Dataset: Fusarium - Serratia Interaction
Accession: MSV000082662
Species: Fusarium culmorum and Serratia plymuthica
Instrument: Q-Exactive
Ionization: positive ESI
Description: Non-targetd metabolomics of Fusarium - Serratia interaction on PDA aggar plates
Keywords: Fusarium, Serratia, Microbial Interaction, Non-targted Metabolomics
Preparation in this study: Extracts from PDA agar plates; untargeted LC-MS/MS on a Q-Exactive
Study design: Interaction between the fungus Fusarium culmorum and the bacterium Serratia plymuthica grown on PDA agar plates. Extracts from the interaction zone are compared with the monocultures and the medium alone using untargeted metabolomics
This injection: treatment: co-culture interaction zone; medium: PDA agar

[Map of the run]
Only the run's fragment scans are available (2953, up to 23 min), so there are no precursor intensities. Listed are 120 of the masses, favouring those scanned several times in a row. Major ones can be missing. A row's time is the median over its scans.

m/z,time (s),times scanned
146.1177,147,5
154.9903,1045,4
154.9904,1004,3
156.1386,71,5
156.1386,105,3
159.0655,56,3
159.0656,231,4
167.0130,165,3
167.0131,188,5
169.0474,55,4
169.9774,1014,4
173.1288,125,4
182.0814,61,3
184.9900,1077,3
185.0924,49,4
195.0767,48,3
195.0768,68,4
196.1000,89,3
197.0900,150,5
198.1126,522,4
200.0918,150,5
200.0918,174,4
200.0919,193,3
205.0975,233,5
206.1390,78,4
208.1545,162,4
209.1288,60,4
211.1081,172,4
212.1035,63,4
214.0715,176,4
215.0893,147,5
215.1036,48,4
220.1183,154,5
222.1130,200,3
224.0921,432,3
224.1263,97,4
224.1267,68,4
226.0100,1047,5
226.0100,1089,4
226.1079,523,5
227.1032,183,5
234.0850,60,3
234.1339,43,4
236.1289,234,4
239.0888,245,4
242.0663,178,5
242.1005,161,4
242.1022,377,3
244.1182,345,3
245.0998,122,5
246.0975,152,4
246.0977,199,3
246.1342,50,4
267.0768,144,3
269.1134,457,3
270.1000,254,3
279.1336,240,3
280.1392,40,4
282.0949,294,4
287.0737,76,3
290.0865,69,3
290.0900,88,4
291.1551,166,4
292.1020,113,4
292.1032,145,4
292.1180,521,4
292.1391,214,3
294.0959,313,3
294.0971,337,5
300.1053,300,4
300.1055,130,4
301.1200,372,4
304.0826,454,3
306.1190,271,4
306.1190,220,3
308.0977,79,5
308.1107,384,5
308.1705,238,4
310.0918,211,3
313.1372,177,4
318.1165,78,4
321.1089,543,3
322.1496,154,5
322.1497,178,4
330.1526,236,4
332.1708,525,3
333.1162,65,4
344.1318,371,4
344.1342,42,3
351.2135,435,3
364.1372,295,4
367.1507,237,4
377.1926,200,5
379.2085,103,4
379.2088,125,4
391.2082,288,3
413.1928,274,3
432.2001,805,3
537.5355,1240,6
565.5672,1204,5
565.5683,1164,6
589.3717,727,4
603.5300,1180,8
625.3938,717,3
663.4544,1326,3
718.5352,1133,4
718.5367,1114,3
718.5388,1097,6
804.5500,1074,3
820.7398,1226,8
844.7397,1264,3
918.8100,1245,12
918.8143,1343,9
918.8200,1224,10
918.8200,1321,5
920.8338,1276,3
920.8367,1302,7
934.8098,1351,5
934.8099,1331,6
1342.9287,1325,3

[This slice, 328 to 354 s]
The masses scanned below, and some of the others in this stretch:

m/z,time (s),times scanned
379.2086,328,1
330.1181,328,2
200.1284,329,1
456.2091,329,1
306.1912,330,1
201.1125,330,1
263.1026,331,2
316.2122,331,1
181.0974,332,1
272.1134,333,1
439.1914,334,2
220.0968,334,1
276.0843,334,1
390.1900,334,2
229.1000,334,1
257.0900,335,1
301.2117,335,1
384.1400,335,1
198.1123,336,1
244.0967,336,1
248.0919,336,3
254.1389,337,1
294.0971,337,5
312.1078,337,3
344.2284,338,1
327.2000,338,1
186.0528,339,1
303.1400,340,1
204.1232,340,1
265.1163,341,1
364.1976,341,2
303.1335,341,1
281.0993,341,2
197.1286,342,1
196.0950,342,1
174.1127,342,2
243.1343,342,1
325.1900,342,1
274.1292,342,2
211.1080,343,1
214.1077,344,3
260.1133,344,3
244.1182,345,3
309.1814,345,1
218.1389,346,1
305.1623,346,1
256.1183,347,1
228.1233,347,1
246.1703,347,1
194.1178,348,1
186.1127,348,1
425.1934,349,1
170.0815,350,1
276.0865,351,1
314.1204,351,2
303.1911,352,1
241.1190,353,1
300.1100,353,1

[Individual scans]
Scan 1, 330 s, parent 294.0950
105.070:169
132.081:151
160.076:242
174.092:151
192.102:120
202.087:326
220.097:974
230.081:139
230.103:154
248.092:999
Ion formula C14H16NO6+; adduct and structure open. Likely class: Carboxylic acids and derivatives.
Peak formulas, by exact mass: 105.070 C8H9+ (loss of C6H7NO6); 132.081 C9H10N+ (loss of C5H6O6); 160.076 C10H10NO+ (loss of C4H6O5); 174.092 C11H12NO+ (loss of C3H4O5); 192.102 C11H14NO2+ (loss of C3H2O4); 202.087 C12H12NO2+ (loss of C2H4O4); 220.097 C12H14NO3+ (loss of C2H2O3); 230.081 C13H12NO3+ (loss of CH2O2 + H2O); 248.092 C13H14NO4+ (loss of CH2O2)

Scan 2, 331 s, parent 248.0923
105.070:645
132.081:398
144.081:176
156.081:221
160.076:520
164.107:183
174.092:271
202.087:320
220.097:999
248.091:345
Ion formula C13H14NO4+; adduct and structure open.
Peak formulas, by exact mass: 105.070 C8H9+ (loss of C5H5NO4); 132.081 C9H10N+ (loss of C4H4O4); 144.081 C10H10N+ (loss of C3H4O4); 156.081 C11H10N+ (loss of C2H4O4); 160.076 C10H10NO+ (loss of C3H4O3); 164.107 C10H14NO+ (loss of C3O3); 174.092 C11H12NO+ (loss of C2H2O3); 202.087 C12H12NO2+ (loss of CH2O2); 220.097 C12H14NO3+ (loss of CO); 248.091 C13H14NO4+ (precursor)

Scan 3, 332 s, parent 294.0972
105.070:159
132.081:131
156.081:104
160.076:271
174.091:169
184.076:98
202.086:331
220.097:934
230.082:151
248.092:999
Ion formula C14H16NO6+; adduct and structure open. Likely class: Carboxylic acids and derivatives.
Peak formulas, by exact mass: 105.070 C8H9+ (loss of C6H7NO6); 132.081 C9H10N+ (loss of C5H6O6); 156.081 C11H10N+ (loss of C3H6O6); 160.076 C10H10NO+ (loss of C4H6O5); 174.091 C11H12NO+ (loss of C3H4O5); 184.076 C12H10NO+ (loss of C2H6O5); 202.086 C12H12NO2+ (loss of C2H4O4); 220.097 C12H14NO3+ (loss of C2H2O3); 230.082 C13H12NO3+ (loss of CH2O2 + H2O); 248.092 C13H14NO4+ (loss of CH2O2)

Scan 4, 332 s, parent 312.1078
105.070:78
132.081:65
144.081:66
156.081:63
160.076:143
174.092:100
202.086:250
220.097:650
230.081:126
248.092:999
Ion formula C14H18NO7+; adduct and structure open.
Peak formulas, by exact mass: 105.070 C8H9+; 132.081 C9H10N+ (loss of C5H8O7); 144.081 C10H10N+ (loss of C4H8O7); 156.081 C11H10N+ (loss of C3H8O7); 160.076 C10H10NO+ (loss of C4H8O6); 174.092 C11H12NO+ (loss of C3H6O6); 202.086 C12H12NO2+ (loss of C2H6O5); 220.097 C12H14NO3+ (loss of C2H4O4); 230.081 C13H12NO3+; 248.092 C13H14NO4+ (loss of CH2O2 + H2O)

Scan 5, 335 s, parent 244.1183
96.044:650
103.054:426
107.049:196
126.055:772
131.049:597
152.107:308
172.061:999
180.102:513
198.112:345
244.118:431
Ion formula C11H18NO5+; adduct and structure open.
Peak formulas, by exact mass: 96.044 C5H6NO+ (loss of C6H12O4); 103.054 C8H7+; 107.049 C7H7O+ (loss of C4H11NO4); 126.055 C6H8NO2+ (loss of C5H10O3); 131.049 C9H7O+; 152.107 C9H14NO+ (loss of C2H4O4); 172.061 C7H10NO4+ (loss of C4H8O); 180.102 C10H14NO2+ (loss of CH2O2 + H2O); 198.112 C10H16NO3+ (loss of CH2O2); 244.118 C11H18NO5+ (precursor)

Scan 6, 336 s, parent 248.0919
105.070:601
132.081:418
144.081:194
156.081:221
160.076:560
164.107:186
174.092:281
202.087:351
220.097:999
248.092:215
Ion formula C13H14NO4+; adduct and structure open.
Peak formulas, by exact mass: 105.070 C8H9+ (loss of C5H5NO4); 132.081 C9H10N+ (loss of C4H4O4); 144.081 C10H10N+ (loss of C3H4O4); 156.081 C11H10N+ (loss of C2H4O4); 160.076 C10H10NO+ (loss of C3H4O3); 164.107 C10H14NO+ (loss of C3O3); 174.092 C11H12NO+ (loss of C2H2O3); 202.087 C12H12NO2+ (loss of CH2O2); 220.097 C12H14NO3+ (loss of CO); 248.092 C13H14NO4+ (precursor)

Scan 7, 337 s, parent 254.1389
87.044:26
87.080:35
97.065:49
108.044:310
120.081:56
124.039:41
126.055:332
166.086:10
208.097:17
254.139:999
Ion formula C13H20NO4+; adduct and structure open.
Peak formulas, by exact mass: 87.044 C4H7O2+ (loss of C9H13NO2); 87.080 C5H11O+ (loss of C8H9NO3); 97.065 C6H9O+ (loss of C7H11NO3); 108.044 C6H6NO+ (loss of C7H14O3); 120.081 C8H10N+ (loss of C5H10O4); 124.039 C6H6NO2+ (loss of C7H14O2); 126.055 C6H8NO2+ (loss of C7H12O2); 208.097 C11H14NO3+ (loss of C2H6O); 254.139 C13H20NO4+ (precursor)

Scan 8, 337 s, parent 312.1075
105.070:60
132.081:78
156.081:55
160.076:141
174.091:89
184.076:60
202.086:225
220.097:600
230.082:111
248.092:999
C14H18NO7+; most likely C14H17NO7 as [M+H]+. No structure assigned. Likely class: Carboxylic acids and derivatives.
Possible structures for C14H17NO7 [M+H]+ (probability): O=C(O)CC(O)C(NC(Cc1ccccc1)C(=O)O)C(=O)O (in silico), p=0.09; O=C(O)C(O)CC(NC(Cc1ccccc1)C(=O)O)C(=O)O (in silico), p=0.06; O=C(O)C(CCC(O)c1ccccc1)NC(C(=O)O)C(=O)O, p=0.03; something else, p=0.82
Peak formulas, by exact mass: 105.070 C8H9+; 132.081 C9H10N+ (loss of C5H8O7); 156.081 C11H10N+ (loss of C3H8O7); 160.076 C10H10NO+ (loss of C4H8O6); 174.091 C11H12NO+ (loss of C3H6O6); 184.076 C12H10NO+; 202.086 C12H12NO2+ (loss of C2H6O5); 220.097 C12H14NO3+ (loss of C2H4O4); 230.082 C13H12NO3+; 248.092 C13H14NO4+ (loss of CH2O2 + H2O)

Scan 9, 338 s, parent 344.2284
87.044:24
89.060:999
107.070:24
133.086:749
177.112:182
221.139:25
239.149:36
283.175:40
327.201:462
C14H30O8, seen as [M+NH4]+; assigned to heptaethylene glycol, OCCOCCOCCOCCOCCOCCOCCO. Likely class: Organooxygen compounds.
Possible structures for C14H30O8 [M+NH4]+ (probability): heptaethylene glycol, OCCOCCOCCOCCOCCOCCOCCO, p=0.96; something else, p=0.04
Peak formulas, by exact mass: 89.060 C4H9O2+ (*CCOCCO); 133.086 C6H13O3+ (*CCOCCOCCO); 177.112 C8H17O4+ (*CCOCCOCCOCCO); 283.175 C12H27O7+ (*OCCOCCOCCOCCOCCOCCO); 327.201 C14H31O8+ (loss of NH3)

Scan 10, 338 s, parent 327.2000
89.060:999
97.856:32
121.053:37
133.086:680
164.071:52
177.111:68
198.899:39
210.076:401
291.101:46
Comes out with scan 9, and the two masses fit one molecule, C14H30O8, as [M+NH4]+ there and [M+H]+ here. C14H30O8, seen as [M+H]+; assigned to heptaethylene glycol, OCCOCCOCCOCCOCCOCCOCCO. Likely class: Organooxygen compounds.
Possible structures for C14H30O8 [M+H]+ (probability): heptaethylene glycol, OCCOCCOCCOCCOCCOCCOCCO, p=0.95; something else, p=0.05
Peak formulas, by exact mass: 89.060 C4H9O2+ (*CCOCCO); 133.086 C6H13O3+ (*CCOCCOCCO); 177.111 C8H17O4+ (*CCOCCOCCOCCO)

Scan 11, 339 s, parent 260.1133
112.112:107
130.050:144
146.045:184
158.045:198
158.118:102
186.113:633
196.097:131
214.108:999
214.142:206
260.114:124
C11H18NO6+; most likely C11H17NO6 as [M+H]+. No structure assigned.
Possible structures for C11H17NO6 [M+H]+ (probability): CC(C)CC(C(=O)O)N1C(=O)COCC1C(=O)O (in silico), p=0.06; COC(=O)C1OC1C(=O)NC(CC(C)C)C(=O)O, p=0.04; something else, p=0.90
Peak formulas, by exact mass: 112.112 C7H14N+ (loss of C4H4O6); 130.050 C5H8NO3+ (loss of C6H10O3); 146.045 C5H8NO4+ (loss of C6H10O2); 158.045 C6H8NO4+ (loss of C5H10O2); 158.118 C8H16NO2+ (loss of C3H2O4); 186.113 C9H16NO3+ (loss of C2H2O3); 196.097 C10H14NO3+ (loss of CH2O2 + H2O); 214.108 C10H16NO4+ (loss of CH2O2); 260.114 C11H18NO6+ (precursor)

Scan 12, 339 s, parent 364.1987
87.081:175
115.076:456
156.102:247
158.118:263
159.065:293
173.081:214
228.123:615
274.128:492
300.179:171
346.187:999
C16H30NO8+; most likely C16H29NO8 as [M+H]+. No structure assigned.
Peak formulas, by exact mass: 87.081 C5H11O+; 115.076 C6H11O2+; 156.102 C8H14NO2+; 158.118 C8H16NO2+; 159.065 C7H11O4+; 173.081 C8H13O4+ (loss of C8H17NO4); 228.123 C11H18NO4+ (loss of C5H12O4); 274.128 C12H20NO6+ (loss of C4H10O2); 300.179 C15H26NO5+ (loss of CH2O2 + H2O); 346.187 C16H28NO7+ (loss of H2O)

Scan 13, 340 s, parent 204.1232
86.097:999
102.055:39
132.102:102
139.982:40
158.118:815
Ion formula C9H18NO4+; adduct and structure open. Likely class: Carboxylic acids and derivatives.
Peak formulas, by exact mass: 86.097 C5H12N+ (loss of C4H6O4); 132.102 C6H14NO2+ (loss of C3H4O2); 158.118 C8H16NO2+ (loss of CH2O2)

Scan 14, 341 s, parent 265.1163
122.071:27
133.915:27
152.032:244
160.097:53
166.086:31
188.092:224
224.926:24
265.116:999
Ion formula C11H18N2NaO4+; adduct and structure open. Likely class: Carboxylic acids and derivatives.
Peak formulas, by exact mass: 152.032 C5H7NNaO3+ (loss of C6H11NO); 160.097 C7H14NO3+ (loss of C4H4NNaO); 166.086 C9H12NO2+ (loss of C2H6NNaO2); 188.092 C8H14NO4+ (loss of C3H4NNa); 265.116 C11H18N2NaO4+ (precursor)

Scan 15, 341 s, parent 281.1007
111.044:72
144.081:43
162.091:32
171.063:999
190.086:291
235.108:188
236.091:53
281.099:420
C12H18NaO6+; most likely C12H18O6 as [M+Na]+. No structure assigned. Another ion of the same compound would help confirm this.
Peak formulas, by exact mass: 111.044 C6H7O2+ (loss of C6H11NaO4); 171.063 C6H12NaO4+ (loss of C6H6O2); 281.099 C12H18NaO6+ (precursor)

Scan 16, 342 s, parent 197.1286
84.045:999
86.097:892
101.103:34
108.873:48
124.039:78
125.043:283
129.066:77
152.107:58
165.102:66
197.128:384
Ion formula C10H17N2O2+; adduct and structure open. May be an in-source fragment.
Peak formulas, by exact mass: 84.045 C4H6NO+ (loss of C6H11NO); 86.097 C5H12N+ (loss of C5H5NO2); 124.039 C6H6NO2+ (loss of C4H11N); 129.066 C5H9N2O2+ (loss of C5H8); 152.107 C9H14NO+ (loss of CH3NO); 165.102 C9H13N2O+ (loss of CH4O); 197.128 C10H17N2O2+ (precursor)

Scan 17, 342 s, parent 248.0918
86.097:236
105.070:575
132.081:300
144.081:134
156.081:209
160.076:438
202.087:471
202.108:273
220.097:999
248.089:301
Ion formula C13H14NO4+; adduct and structure open.
Peak formulas, by exact mass: 105.070 C8H9+ (loss of C5H5NO4); 132.081 C9H10N+ (loss of C4H4O4); 144.081 C10H10N+ (loss of C3H4O4); 156.081 C11H10N+ (loss of C2H4O4); 160.076 C10H10NO+ (loss of C3H4O3); 202.087 C12H12NO2+ (loss of CH2O2); 220.097 C12H14NO3+ (loss of CO); 248.089 C13H14NO4+ (precursor)

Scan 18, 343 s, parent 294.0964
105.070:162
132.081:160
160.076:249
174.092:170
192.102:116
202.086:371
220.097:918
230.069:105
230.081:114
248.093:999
Appears at about the same time as scan 8, and together they fit one molecule, C14H17NO7, as [M+H]+ there and [M+H-H2O]+ here. So this ion is probably C14H16NO6+.
Peak formulas, by exact mass: 105.070 C8H9+ (loss of C6H7NO6); 132.081 C9H10N+ (loss of C5H6O6); 160.076 C10H10NO+ (loss of C4H6O5); 174.092 C11H12NO+ (loss of C3H4O5); 192.102 C11H14NO2+ (loss of C3H2O4); 202.086 C12H12NO2+ (loss of C2H4O4); 220.097 C12H14NO3+ (loss of C2H2O3); 230.081 C13H12NO3+ (loss of CH2O2 + H2O); 248.093 C13H14NO4+ (loss of CH2O2)

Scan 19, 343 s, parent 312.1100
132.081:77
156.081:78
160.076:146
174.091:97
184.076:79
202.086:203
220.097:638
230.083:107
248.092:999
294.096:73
C14H18NO7+; most likely C14H17NO7 as [M+H]+. No structure assigned.
Possible structures for C14H17NO7 [M+H]+ (probability): O=C(O)CC(O)C(NC(Cc1ccccc1)C(=O)O)C(=O)O (in silico), p=0.09; O=C(O)C(O)CC(NC(Cc1ccccc1)C(=O)O)C(=O)O (in silico), p=0.06; O=C(O)C(CCC(O)c1ccccc1)NC(C(=O)O)C(=O)O, p=0.03; something else, p=0.82
Peak formulas, by exact mass: 132.081 C9H10N+ (loss of C5H8O7); 156.081 C11H10N+ (loss of C3H8O7); 160.076 C10H10NO+ (loss of C4H8O6); 174.091 C11H12NO+ (loss of C3H6O6); 184.076 C12H10NO+; 202.086 C12H12NO2+ (loss of C2H6O5); 220.097 C12H14NO3+ (loss of C2H4O4); 248.092 C13H14NO4+ (loss of CH2O2 + H2O)

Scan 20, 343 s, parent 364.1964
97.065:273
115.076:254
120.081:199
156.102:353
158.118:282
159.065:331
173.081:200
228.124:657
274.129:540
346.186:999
C16H30NO8+; most likely C16H29NO8 as [M+H]+. No structure assigned.
Peak formulas, by exact mass: 97.065 C6H9O+; 115.076 C6H11O2+; 120.081 C8H10N+; 156.102 C8H14NO2+; 158.118 C8H16NO2+; 159.065 C7H11O4+; 173.081 C8H13O4+ (loss of C8H17NO4); 228.124 C11H18NO4+ (loss of C5H12O4); 274.129 C12H20NO6+ (loss of C4H10O2); 346.186 C16H28NO7+ (loss of H2O)

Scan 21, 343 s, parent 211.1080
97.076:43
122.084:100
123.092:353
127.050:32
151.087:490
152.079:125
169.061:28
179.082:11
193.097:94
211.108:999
Ion formula C10H15N2O3+; adduct and structure open.
Peak formulas, by exact mass: 97.076 C5H9N2+ (loss of C5H6O3); 122.084 C7H10N2+•; 123.092 C7H11N2+ (loss of C3H4O3); 127.050 C5H7N2O2+ (loss of C5H8O); 151.087 C8H11N2O+ (loss of C2H4O2); 169.061 C7H9N2O3+ (loss of C3H6); 193.097 C10H13N2O2+ (loss of H2O); 211.108 C10H15N2O3+ (precursor)

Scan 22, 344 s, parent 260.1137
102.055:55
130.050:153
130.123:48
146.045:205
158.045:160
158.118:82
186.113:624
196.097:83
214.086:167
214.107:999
C11H18NO6+; most likely C11H17NO6 as [M+H]+. No structure assigned. Likely class: Carboxylic acids and derivatives.
Possible structures for C11H17NO6 [M+H]+ (probability): CC(C)CC(C(=O)O)N1C(=O)COCC1C(=O)O (in silico), p=0.06; COC(=O)C1OC1C(=O)NC(CC(C)C)C(=O)O, p=0.04; something else, p=0.90
Peak formulas, by exact mass: 102.055 C4H8NO2+ (loss of C7H10O4); 130.050 C5H8NO3+ (loss of C6H10O3); 130.123 C7H16NO+ (loss of C4H2O5); 146.045 C5H8NO4+ (loss of C6H10O2); 158.045 C6H8NO4+ (loss of C5H10O2); 158.118 C8H16NO2+ (loss of C3H2O4); 186.113 C9H16NO3+ (loss of C2H2O3); 196.097 C10H14NO3+ (loss of CH2O2 + H2O); 214.107 C10H16NO4+ (loss of CH2O2)

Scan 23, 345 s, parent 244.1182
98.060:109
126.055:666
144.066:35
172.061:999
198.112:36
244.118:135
Ion formula C11H18NO5+; adduct and structure open. Likely class: Carboxylic acids and derivatives.
Peak formulas, by exact mass: 98.060 C5H8NO+ (loss of C6H10O4); 126.055 C6H8NO2+ (loss of C5H10O3); 172.061 C7H10NO4+ (loss of C4H8O); 244.118 C11H18NO5+ (precursor)

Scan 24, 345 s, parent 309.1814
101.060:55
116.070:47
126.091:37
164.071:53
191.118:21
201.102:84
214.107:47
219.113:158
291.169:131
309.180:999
Ion formula C16H25N2O4+; adduct and structure open.
Peak formulas, by exact mass: 101.060 C5H9O2+; 116.070 C5H10NO2+ (loss of C11H15NO2); 126.091 C7H12NO+ (loss of C9H13NO3); 164.071 C9H10NO2+ (loss of C7H15NO2); 191.118 C11H15N2O+ (loss of C5H10O3); 214.107 C10H16NO4+ (loss of C6H9N); 219.113 C12H15N2O2+ (loss of C4H10O2); 291.169 C16H23N2O3+ (loss of H2O); 309.180 C16H25N2O4+ (precursor)

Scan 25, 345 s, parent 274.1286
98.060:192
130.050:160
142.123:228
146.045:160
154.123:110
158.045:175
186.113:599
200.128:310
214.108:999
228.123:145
Ion formula C12H20NO6+; adduct and structure open. Likely class: Carboxylic acids and derivatives.
Peak formulas, by exact mass: 98.060 C5H8NO+ (loss of C7H12O5); 130.050 C5H8NO3+ (loss of C7H12O3); 142.123 C8H16NO+ (loss of C4H4O5); 146.045 C5H8NO4+ (loss of C7H12O2); 154.123 C9H16NO+ (loss of C3H4O5); 158.045 C6H8NO4+ (loss of C6H12O2); 186.113 C9H16NO3+ (loss of C3H4O3); 200.128 C10H18NO3+ (loss of C2H2O3); 214.108 C10H16NO4+ (loss of C2H4O2); 228.123 C11H18NO4+ (loss of CH2O2)

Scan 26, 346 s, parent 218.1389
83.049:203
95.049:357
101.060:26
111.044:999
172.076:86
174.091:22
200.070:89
C10H20NO4+; most likely C10H16O4 as [M+NH4]+. No structure assigned.
Possible structures for C10H16O4 [M+NH4]+ (probability): [5-(2-ethoxyethoxymethyl)furan-2-yl]methanol, CCOCCOCc1ccc(CO)o1, p=0.24; something else, p=0.76
Peak formulas, by exact mass: 83.049 C5H7O+ (loss of C5H13NO3); 95.049 C6H7O+; 111.044 C6H7O2+

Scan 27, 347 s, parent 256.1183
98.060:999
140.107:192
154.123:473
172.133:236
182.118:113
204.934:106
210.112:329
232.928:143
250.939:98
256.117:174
Ion formula C12H18NO5+; adduct and structure open. Likely class: Carboxylic acids and derivatives.
Peak formulas, by exact mass: 98.060 C5H8NO+ (loss of C7H10O4); 140.107 C8H14NO+ (loss of C4H4O4); 154.123 C9H16NO+ (loss of C3H2O4); 172.133 C9H18NO2+ (loss of C3O3); 182.118 C10H16NO2+ (loss of C2H2O3); 210.112 C11H16NO3+ (loss of CH2O2); 256.117 C12H18NO5+ (precursor)

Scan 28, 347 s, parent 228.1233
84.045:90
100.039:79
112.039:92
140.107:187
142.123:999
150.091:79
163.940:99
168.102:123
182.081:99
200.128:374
Ion formula C11H18NO4+; adduct and structure open.
Peak formulas, by exact mass: 84.045 C4H6NO+ (loss of C7H12O3); 100.039 C4H6NO2+ (loss of C7H12O2); 112.039 C5H6NO2+ (loss of C6H12O2); 140.107 C8H14NO+ (loss of C3H4O3); 142.123 C8H16NO+ (loss of C3H2O3); 150.091 C9H12NO+ (loss of C2H6O3); 168.102 C9H14NO2+ (loss of C2H4O2); 182.081 C9H12NO3+ (loss of C2H6O); 200.128 C10H18NO3+ (loss of CO)

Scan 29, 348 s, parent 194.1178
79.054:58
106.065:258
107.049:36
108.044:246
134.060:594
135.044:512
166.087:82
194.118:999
Ion formula C11H16NO2+; adduct and structure open.
Peak formulas, by exact mass: 79.054 C6H7+ (loss of C5H9NO2); 106.065 C7H8N+ (loss of C4H8O2); 107.049 C7H7O+ (loss of C4H9NO); 108.044 C6H6NO+ (loss of C5H10O); 134.060 C8H8NO+ (loss of C3H8O); 135.044 C8H7O2+ (loss of C3H9N); 166.087 C9H12NO2+ (loss of C2H4); 194.118 C11H16NO2+ (precursor)

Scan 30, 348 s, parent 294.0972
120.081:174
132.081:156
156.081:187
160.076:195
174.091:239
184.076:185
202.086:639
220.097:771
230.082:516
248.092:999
Appears at about the same time as scan 8, and together they fit one molecule, C14H17NO7, as [M+H]+ there and [M+H-H2O]+ here. The ion is then C14H16NO6+.
Peak formulas, by exact mass: 120.081 C8H10N+ (loss of C6H6O6); 132.081 C9H10N+ (loss of C5H6O6); 156.081 C11H10N+ (loss of C3H6O6); 160.076 C10H10NO+ (loss of C4H6O5); 174.091 C11H12NO+ (loss of C3H4O5); 184.076 C12H10NO+ (loss of C2H6O5); 202.086 C12H12NO2+ (loss of C2H4O4); 220.097 C12H14NO3+ (loss of C2H2O3); 230.082 C13H12NO3+ (loss of CH2O2 + H2O); 248.092 C13H14NO4+ (loss of CH2O2)

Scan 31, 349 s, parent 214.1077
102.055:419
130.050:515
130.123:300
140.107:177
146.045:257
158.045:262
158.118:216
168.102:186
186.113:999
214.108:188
Ion formula C10H16NO4+; adduct and structure open.
Peak formulas, by exact mass: 102.055 C4H8NO2+ (loss of C6H8O2); 130.050 C5H8NO3+ (loss of C5H8O); 130.123 C7H16NO+ (loss of C3O3); 140.107 C8H14NO+ (loss of C2H2O3); 146.045 C5H8NO4+ (loss of C5H8); 158.045 C6H8NO4+ (loss of C4H8); 158.118 C8H16NO2+ (loss of C2O2); 168.102 C9H14NO2+ (loss of CH2O2); 186.113 C9H16NO3+ (loss of CO); 214.108 C10H16NO4+ (precursor)

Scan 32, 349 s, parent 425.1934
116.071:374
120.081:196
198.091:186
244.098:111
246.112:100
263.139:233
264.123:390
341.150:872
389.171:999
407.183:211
C20H29N2O8+; most likely C20H28N2O8 as [M+H]+. No structure assigned. Likely class: Carboxylic acids and derivatives.
Possible structures for C20H28N2O8 [M+H]+ (probability): O=C(CNC(Cc1ccccc1)C(=O)N1CCCC1C(=O)O)C(O)C(O)C(O)CO (in silico), p=0.13; O=C(O)C1CCCN1C(=O)C(Cc1ccccc1)NCC1(O)OC(CO)C(O)C1O (in silico), p=0.04; something else, p=0.83
Peak formulas, by exact mass: 116.071 C5H10NO2+; 120.081 C8H10N+; 198.091 C13H12NO+; 244.098 C14H14NO3+ (loss of C6H15NO5); 246.112 C14H16NO3+ (loss of C6H13NO5); 263.139 C14H19N2O3+ (loss of C6H10O5); 264.123 C14H18NO4+ (loss of C6H11NO4); 341.150 C19H21N2O4+; 389.171 C20H25N2O6+ (loss of 2 H2O); 407.183 C20H27N2O7+ (loss of H2O)

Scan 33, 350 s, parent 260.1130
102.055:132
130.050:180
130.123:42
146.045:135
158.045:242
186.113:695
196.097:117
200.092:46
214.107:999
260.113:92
C11H18NO6+; most likely C11H17NO6 as [M+H]+. No structure assigned. Likely class: Carboxylic acids and derivatives.
Possible structures for C11H17NO6 [M+H]+ (probability): CC(C)CC(C(=O)O)N1C(=O)COCC1C(=O)O (in silico), p=0.06; COC(=O)C1OC1C(=O)NC(CC(C)C)C(=O)O, p=0.04; something else, p=0.90
Peak formulas, by exact mass: 102.055 C4H8NO2+ (loss of C7H10O4); 130.050 C5H8NO3+ (loss of C6H10O3); 130.123 C7H16NO+ (loss of C4H2O5); 146.045 C5H8NO4+ (loss of C6H10O2); 158.045 C6H8NO4+ (loss of C5H10O2); 186.113 C9H16NO3+ (loss of C2H2O3); 196.097 C10H14NO3+ (loss of CH2O2 + H2O); 200.092 C9H14NO4+ (loss of C2H4O2); 214.107 C10H16NO4+ (loss of CH2O2); 260.113 C11H18NO6+ (precursor)

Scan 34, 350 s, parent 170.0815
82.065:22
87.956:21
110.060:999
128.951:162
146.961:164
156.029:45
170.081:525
Ion formula C8H12NO3+; adduct and structure open.
Peak formulas, by exact mass: 110.060 C6H8NO+ (loss of C2H4O2); 170.081 C8H12NO3+ (precursor)

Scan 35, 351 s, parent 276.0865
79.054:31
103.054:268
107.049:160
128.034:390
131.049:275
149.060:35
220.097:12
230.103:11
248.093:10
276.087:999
Ion formula probably C14H14NO5+.
Peak formulas, by exact mass: 79.054 C6H7+ (loss of C8H7NO5); 103.054 C8H7+ (loss of C6H7NO5); 107.049 C7H7O+ (loss of C7H7NO4); 128.034 C5H6NO3+ (loss of C9H8O2); 131.049 C9H7O+ (loss of C5H7NO4); 149.060 C9H9O2+ (loss of C5H5NO3); 276.087 C14H14NO5+ (precursor)

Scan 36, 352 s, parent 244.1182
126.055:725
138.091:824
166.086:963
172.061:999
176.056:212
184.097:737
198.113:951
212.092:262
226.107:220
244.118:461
Ion formula C11H18NO5+; adduct and structure open. Likely class: Carboxylic acids and derivatives.
Peak formulas, by exact mass: 126.055 C6H8NO2+ (loss of C5H10O3); 138.091 C8H12NO+ (loss of C3H6O4); 166.086 C9H12NO2+ (loss of C2H6O3); 172.061 C7H10NO4+ (loss of C4H8O); 176.056 C6H10NO5+ (loss of C5H8); 184.097 C9H14NO3+ (loss of C2H4O2); 198.113 C10H16NO3+ (loss of CH2O2); 212.092 C10H14NO4+ (loss of CH4O); 226.107 C11H16NO4+ (loss of H2O); 244.118 C11H18NO5+ (precursor)

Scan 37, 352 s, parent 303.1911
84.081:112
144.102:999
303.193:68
C14H27N2O5+; most likely C14H26N2O5 as [M+H]+. No structure assigned. Likely class: Carboxylic acids and derivatives.
Peak formulas, by exact mass: 84.081 C5H10N+; 144.102 C7H14NO2+ (loss of C7H13NO3); 303.193 C14H27N2O5+ (precursor)

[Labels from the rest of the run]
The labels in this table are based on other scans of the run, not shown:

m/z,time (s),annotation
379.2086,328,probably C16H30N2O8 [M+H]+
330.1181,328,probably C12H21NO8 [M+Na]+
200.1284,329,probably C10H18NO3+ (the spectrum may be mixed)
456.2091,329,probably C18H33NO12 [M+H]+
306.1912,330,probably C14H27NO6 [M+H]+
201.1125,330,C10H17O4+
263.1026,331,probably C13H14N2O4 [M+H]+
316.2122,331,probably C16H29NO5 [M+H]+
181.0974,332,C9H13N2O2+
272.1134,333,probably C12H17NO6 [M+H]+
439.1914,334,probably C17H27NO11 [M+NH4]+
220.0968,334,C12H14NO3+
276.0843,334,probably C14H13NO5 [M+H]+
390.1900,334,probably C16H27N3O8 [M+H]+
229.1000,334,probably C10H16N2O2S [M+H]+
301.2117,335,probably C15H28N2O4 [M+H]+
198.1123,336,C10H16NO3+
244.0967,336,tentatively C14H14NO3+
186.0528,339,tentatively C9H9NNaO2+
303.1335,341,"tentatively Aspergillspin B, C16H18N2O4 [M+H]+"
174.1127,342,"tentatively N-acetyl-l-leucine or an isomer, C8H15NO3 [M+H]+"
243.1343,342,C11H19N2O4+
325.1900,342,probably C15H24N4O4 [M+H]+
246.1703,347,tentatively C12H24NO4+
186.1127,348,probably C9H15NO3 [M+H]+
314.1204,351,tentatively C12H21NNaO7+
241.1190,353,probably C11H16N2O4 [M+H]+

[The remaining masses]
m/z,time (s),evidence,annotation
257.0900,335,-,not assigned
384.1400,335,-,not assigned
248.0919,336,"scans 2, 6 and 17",C13H14NO4+
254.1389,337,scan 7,C13H20NO4+
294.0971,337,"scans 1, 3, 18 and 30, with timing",probably [M+H-H2O]+ of the molecule that gives 312.1078 (C14H17NO7)
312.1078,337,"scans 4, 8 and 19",probably C14H17NO7 [M+H]+
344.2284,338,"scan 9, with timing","probably [M+NH4]+ of the molecule that gives 327.2000 (heptaethylene glycol), usually a lab contaminant"
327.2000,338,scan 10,"heptaethylene glycol, C14H30O8 [M+H]+, usually a lab contaminant"
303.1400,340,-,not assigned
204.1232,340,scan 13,C9H18NO4+
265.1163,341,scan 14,C11H18N2NaO4+
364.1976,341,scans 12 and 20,probably C16H29NO8 [M+H]+
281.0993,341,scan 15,probably C12H18O6 [M+Na]+
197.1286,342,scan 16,C10H17N2O2+
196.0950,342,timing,probably [M+Na]+ of the molecule that gives 174.1127 (tentatively N-acetyl-l-leucine or an isomer)
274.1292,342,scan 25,C12H20NO6+
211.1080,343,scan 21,C10H15N2O3+
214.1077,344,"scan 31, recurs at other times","C10H16NO4+ (perhaps background, or a peak's tail)"
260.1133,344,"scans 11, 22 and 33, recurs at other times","probably C11H17NO6 [M+H]+ (perhaps background, or a peak's tail)"
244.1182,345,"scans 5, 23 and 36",C11H18NO5+
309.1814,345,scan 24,C16H25N2O4+
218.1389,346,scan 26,probably C10H16O4 [M+NH4]+
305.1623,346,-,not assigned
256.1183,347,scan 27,C12H18NO5+
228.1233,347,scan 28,C11H18NO4+
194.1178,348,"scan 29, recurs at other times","C11H16NO2+ (perhaps background, or a peak's tail)"
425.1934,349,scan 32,probably C20H28N2O8 [M+H]+
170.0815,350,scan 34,C8H12NO3+
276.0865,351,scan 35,tentatively C14H14NO5+
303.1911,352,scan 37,probably C14H26N2O5 [M+H]+
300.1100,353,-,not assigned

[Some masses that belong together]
- At 337 s, 2 masses probably come from one molecule, C14H17NO7: 312.1078 [M+H]+ and 294.0971 [M+H-H2O]+.
- At 338 s, 2 masses probably come from one molecule, heptaethylene glycol (C14H30O8), usually a lab contaminant: 327.2000 [M+H]+ and 344.2284 [M+NH4]+.
- At 342 s, 2 masses probably come from one molecule, tentatively N-acetyl-l-leucine or an isomer (C8H15NO3): 174.1127 [M+H]+ and 196.0950 [M+Na]+.